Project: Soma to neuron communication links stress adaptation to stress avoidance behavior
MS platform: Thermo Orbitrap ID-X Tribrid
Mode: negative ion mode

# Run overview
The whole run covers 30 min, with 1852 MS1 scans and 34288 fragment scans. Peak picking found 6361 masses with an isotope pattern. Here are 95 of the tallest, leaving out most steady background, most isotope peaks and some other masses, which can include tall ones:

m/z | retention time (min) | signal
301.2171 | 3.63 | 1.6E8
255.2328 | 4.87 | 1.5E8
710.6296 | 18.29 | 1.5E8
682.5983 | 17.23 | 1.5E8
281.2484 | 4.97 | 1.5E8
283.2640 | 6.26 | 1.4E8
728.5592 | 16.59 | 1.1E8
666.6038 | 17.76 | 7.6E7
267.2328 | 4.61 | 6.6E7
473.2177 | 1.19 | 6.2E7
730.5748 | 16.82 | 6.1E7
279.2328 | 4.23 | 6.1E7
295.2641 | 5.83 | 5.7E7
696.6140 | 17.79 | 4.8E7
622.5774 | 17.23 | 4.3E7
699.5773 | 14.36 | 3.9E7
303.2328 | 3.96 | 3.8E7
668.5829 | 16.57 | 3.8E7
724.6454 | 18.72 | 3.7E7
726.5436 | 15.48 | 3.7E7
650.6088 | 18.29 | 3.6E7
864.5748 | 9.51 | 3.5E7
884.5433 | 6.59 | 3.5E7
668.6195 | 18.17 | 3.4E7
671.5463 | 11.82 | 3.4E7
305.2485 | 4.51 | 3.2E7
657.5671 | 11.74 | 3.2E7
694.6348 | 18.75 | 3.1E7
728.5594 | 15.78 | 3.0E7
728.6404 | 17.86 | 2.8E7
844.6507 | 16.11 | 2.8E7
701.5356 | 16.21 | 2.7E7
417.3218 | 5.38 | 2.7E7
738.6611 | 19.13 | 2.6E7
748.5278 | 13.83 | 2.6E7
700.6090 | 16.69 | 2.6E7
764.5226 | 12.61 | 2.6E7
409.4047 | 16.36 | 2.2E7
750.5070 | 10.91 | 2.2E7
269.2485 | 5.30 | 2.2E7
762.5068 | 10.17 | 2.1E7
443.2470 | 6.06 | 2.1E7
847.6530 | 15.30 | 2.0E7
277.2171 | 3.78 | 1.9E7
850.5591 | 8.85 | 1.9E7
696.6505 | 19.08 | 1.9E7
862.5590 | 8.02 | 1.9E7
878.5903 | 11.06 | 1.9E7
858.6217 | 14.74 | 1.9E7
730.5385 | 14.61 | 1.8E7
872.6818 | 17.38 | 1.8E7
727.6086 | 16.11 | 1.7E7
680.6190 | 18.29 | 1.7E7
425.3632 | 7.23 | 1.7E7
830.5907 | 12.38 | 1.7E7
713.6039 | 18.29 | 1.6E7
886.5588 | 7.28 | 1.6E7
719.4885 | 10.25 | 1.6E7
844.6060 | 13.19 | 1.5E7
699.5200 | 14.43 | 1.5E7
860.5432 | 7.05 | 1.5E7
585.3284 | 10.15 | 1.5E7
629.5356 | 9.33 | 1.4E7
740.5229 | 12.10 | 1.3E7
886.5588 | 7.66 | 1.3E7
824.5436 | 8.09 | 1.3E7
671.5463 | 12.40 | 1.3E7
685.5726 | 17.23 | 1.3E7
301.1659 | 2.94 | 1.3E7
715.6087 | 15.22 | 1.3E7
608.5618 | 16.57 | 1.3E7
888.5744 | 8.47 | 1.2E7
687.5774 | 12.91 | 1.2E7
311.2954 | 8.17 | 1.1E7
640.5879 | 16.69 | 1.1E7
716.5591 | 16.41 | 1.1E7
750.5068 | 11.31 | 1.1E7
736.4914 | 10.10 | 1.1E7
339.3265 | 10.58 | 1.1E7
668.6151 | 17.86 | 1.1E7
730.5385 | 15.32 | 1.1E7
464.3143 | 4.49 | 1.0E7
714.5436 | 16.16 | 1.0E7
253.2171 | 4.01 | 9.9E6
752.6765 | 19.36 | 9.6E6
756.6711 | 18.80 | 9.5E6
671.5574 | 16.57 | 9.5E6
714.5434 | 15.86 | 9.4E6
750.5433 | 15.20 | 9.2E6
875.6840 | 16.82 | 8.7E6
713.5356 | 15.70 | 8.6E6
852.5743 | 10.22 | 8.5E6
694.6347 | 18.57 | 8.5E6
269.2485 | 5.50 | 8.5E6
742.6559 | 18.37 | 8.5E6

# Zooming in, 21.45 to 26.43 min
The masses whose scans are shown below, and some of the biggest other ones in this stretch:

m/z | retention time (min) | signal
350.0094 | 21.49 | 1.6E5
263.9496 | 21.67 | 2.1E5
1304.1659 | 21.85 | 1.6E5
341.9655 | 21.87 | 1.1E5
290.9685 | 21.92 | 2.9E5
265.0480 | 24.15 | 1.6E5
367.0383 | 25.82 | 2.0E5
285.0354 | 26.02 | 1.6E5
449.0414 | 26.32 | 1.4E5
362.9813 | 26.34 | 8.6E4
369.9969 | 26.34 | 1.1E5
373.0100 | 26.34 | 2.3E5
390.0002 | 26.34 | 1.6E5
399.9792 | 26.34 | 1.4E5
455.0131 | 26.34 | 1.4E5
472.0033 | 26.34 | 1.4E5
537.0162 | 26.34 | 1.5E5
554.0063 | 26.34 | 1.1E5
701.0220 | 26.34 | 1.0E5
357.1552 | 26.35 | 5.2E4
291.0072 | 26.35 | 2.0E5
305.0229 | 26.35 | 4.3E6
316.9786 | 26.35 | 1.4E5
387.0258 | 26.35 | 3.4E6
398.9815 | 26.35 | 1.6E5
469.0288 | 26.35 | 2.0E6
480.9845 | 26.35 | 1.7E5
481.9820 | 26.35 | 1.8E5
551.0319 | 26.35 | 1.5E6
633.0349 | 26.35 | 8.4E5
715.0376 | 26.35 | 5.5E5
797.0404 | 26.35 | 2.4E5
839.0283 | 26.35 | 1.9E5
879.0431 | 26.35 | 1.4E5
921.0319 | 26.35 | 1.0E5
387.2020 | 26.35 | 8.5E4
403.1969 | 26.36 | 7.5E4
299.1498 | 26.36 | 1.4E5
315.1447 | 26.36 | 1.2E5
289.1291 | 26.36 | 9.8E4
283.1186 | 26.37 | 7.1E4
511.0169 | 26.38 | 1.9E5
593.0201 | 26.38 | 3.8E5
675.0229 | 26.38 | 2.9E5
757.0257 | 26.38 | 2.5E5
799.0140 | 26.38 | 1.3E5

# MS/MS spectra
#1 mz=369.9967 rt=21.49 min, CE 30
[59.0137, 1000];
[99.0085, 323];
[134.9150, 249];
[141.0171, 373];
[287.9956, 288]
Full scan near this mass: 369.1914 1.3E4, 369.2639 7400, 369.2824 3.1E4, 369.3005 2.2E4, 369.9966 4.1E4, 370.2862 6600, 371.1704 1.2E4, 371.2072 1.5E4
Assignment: Ion formula probably C13H6F6NO3S-. This scan alone may not settle the call. (p = 0.88) The spectrum may be mixed.
Fragment ions:
59.0137 C2H3O2-
287.9956 C11H5F3NO3S-
Structure candidates for C13H7F6NO3S [M-H]-, most likely first:
21% Batabulin, COc1ccc(NS(=O)(=O)c2c(F)c(F)c(F)c(F)c2F)cc1F
79% something else

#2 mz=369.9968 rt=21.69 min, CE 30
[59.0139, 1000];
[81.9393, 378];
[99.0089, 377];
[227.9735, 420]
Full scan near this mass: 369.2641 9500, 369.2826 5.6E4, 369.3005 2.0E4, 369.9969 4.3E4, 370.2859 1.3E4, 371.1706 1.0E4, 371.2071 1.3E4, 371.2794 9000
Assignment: Ion formula probably C13H6F6NO3S-. This scan alone may not settle the call. (p = 0.88) The spectrum may be mixed.
Fragment ions:
59.0139 C2H3O2-
Structure candidates for C13H7F6NO3S [M-H]-, most likely first:
26% Batabulin, COc1ccc(NS(=O)(=O)c2c(F)c(F)c(F)c(F)c2F)cc1F
74% something else

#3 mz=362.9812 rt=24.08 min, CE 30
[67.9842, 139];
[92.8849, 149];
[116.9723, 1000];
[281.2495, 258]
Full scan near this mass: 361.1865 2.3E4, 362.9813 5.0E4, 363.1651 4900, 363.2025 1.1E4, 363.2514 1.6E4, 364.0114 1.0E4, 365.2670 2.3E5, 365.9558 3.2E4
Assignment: Likely inorganic or metal-containing ion. (p = 0.65)

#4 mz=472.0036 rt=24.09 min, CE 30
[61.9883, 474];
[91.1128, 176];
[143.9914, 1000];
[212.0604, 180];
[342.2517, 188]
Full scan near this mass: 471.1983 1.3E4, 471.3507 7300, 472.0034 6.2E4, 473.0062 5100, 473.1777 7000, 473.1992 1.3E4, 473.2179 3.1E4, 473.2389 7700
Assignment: Probably not a sample metabolite as such: salt cluster ion, C10H15NO13Na5-. This scan alone may not settle the call. (p = 0.69)

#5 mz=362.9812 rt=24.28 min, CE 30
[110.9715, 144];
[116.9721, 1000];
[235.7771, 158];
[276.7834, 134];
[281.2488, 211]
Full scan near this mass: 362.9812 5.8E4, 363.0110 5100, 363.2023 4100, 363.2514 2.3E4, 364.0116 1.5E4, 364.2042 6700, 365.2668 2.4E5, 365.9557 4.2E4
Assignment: Likely inorganic or metal-containing ion. (p = 0.65)

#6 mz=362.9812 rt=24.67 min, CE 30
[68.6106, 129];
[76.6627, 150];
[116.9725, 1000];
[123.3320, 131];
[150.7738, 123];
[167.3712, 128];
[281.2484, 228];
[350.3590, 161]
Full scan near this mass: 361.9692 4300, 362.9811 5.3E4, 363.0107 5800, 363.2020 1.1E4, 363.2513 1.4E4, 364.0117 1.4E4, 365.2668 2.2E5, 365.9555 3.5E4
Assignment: Probably not a sample metabolite as such: salt cluster ion, C8H12O8ClNa4-. This scan alone may not settle the call. (p = 0.90)

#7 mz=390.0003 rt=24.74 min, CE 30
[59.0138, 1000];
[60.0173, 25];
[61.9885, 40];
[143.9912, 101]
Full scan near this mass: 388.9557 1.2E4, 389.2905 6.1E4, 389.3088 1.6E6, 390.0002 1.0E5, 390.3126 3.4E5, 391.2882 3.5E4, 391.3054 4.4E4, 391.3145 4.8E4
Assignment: Probably not a sample metabolite as such: salt cluster ion, C8H12NO11Na4-. (p = 0.97) The spectrum may be mixed.

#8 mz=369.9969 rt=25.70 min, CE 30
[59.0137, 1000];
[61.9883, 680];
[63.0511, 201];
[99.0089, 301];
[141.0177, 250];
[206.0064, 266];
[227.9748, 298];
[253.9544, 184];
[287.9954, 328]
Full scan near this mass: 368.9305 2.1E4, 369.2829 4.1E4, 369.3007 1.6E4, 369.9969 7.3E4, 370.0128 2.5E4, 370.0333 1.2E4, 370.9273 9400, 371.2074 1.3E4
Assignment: Probably not a sample metabolite as such: magnesium adduct ion, MgC16H9NO6Cl-. (p = 0.51) The spectrum may be mixed.

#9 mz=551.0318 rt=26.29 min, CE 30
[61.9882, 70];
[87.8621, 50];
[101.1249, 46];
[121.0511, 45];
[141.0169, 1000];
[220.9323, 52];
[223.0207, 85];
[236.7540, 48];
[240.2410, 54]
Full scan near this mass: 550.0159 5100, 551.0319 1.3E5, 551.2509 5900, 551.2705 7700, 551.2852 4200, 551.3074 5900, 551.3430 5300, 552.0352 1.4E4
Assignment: Probably not a sample metabolite as such: salt cluster ion, C14H21O14Na6-. (p = 0.94)

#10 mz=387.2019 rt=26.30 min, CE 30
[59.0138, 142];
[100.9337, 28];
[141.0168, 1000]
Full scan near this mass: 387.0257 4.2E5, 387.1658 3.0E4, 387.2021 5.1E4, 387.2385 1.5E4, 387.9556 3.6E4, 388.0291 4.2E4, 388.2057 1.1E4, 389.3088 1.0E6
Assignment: Ion formula probably C19H31O8-. Another ion of the same compound would help confirm this. Some main peaks are unassigned, so the spectrum may be mixed. The spectrum may be mixed.

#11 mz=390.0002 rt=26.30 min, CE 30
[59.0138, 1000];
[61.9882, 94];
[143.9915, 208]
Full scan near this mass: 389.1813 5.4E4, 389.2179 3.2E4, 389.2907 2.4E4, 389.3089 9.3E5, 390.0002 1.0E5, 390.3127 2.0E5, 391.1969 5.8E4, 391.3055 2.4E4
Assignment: Probably not a sample metabolite as such: salt cluster ion, C8H12NO11Na4-. (p = 0.97) The spectrum may be mixed.

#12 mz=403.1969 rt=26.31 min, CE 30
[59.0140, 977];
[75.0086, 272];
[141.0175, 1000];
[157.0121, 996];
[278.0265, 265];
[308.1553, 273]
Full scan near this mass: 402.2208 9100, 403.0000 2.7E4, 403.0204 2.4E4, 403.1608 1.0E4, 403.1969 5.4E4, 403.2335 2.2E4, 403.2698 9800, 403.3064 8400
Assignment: Ion formula probably C19H31O9-. Another ion of the same compound would help confirm this. Some main peaks are unassigned, so the spectrum may be mixed. The spectrum may be mixed.

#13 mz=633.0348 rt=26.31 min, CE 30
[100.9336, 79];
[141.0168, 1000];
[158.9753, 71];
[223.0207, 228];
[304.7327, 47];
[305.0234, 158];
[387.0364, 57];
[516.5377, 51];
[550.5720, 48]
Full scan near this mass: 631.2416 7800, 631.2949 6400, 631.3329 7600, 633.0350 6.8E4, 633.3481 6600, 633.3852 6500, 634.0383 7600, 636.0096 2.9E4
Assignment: Probably not a sample metabolite as such: salt cluster ion, C16H24O16Na7-. (p = 0.73)

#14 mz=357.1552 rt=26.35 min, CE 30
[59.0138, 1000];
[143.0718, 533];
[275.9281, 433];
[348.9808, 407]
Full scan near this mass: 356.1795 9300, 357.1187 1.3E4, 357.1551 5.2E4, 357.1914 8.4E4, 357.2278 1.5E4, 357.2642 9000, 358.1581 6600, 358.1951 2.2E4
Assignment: The ion is C17H25O8-. This scan alone may not settle the call. (p = 0.95) The spectrum may be mixed.
Fragment ions:
59.0138 C2H3O2-
143.0718 C7H11O3-

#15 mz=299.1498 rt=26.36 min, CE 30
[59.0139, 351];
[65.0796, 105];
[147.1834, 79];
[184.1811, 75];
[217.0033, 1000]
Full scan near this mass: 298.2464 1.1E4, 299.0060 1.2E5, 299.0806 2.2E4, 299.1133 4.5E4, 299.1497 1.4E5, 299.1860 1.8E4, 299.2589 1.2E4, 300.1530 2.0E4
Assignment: Ion formula probably C15H23O6-. This scan alone may not settle the call. Some main peaks are unassigned, so the spectrum may be mixed. The spectrum may be mixed.

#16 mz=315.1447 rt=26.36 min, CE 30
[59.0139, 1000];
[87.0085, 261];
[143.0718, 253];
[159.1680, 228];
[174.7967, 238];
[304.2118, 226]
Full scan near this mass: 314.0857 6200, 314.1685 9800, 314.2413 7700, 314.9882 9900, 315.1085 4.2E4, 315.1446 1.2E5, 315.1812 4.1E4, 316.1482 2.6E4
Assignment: Ion formula probably C15H23O7-. This scan alone may not settle the call. (p = 0.71).
Fragment ions:
59.0139 C2H3O2-
87.0085 C3H3O3-
143.0718 C7H11O3-

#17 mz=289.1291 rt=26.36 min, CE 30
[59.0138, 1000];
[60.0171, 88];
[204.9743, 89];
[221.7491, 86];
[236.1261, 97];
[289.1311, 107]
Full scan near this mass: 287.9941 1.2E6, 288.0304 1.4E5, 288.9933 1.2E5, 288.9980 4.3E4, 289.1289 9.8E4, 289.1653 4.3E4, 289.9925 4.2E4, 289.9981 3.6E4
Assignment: Ion formula probably C13H21O7-. (p = 0.64) The spectrum may be mixed.
Fragment ions:
59.0138 C2H3O2-
289.1311 C13H21O7- precursor

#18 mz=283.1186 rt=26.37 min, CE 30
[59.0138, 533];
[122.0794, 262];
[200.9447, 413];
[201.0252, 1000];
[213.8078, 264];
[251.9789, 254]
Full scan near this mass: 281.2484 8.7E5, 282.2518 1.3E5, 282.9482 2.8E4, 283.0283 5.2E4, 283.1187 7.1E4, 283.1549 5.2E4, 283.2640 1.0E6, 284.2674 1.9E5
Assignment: Ion formula probably C14H19O6-. Another ion of the same compound would help confirm this. The spectrum may be mixed.

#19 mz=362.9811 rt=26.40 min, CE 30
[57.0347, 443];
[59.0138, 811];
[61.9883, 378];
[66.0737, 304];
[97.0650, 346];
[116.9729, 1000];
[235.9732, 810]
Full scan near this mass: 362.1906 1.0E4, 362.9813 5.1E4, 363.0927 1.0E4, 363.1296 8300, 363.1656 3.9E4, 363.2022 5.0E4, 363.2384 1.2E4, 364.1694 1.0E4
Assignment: Probably not a sample metabolite as such: salt cluster ion, C8H12O8ClNa4-. (p = 0.93) The spectrum may be mixed.

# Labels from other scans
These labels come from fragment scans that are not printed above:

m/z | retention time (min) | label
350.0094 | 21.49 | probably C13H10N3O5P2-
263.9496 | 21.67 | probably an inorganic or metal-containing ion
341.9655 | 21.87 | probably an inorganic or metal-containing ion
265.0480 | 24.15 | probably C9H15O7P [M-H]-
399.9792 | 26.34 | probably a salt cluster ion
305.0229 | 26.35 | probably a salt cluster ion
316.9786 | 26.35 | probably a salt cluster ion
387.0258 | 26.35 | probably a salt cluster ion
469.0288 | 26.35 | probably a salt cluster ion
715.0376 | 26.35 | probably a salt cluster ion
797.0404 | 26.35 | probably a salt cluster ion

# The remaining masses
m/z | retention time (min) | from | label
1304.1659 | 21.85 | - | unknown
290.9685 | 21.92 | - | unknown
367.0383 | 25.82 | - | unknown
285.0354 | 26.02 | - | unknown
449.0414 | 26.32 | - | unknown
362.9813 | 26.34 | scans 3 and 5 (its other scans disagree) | probably an inorganic or metal-containing ion
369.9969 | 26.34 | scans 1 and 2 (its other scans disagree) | tentatively C13H6F6NO3S- (the spectrum may be mixed)
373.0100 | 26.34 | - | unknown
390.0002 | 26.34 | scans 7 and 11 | probably a salt cluster ion
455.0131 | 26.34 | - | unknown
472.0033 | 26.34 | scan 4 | probably a salt cluster ion
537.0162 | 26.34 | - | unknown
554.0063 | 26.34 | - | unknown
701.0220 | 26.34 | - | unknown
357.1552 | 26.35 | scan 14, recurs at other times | probably C17H25O8- (the spectrum may be mixed) (perhaps background, or a peak's tail)
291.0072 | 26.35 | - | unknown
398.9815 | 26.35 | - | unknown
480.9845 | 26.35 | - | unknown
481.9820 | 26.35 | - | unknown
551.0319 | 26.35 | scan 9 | probably a salt cluster ion
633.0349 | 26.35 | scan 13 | probably a salt cluster ion
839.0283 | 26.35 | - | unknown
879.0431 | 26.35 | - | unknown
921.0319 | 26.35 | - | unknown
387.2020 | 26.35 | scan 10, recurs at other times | tentatively C19H31O8- (the spectrum may be mixed) (perhaps background, or a peak's tail)
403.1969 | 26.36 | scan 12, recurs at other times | tentatively C19H31O9- (the spectrum may be mixed) (perhaps background, or a peak's tail)
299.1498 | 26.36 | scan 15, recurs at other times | tentatively C15H23O6- (the spectrum may be mixed) (perhaps background, or a peak's tail)
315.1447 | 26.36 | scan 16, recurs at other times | tentatively C15H23O7- (perhaps background, or a peak's tail)
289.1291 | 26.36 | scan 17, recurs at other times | tentatively C13H21O7- (the spectrum may be mixed) (perhaps background, or a peak's tail)
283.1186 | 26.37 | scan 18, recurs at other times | tentatively C14H19O6- (the spectrum may be mixed) (perhaps background, or a peak's tail)
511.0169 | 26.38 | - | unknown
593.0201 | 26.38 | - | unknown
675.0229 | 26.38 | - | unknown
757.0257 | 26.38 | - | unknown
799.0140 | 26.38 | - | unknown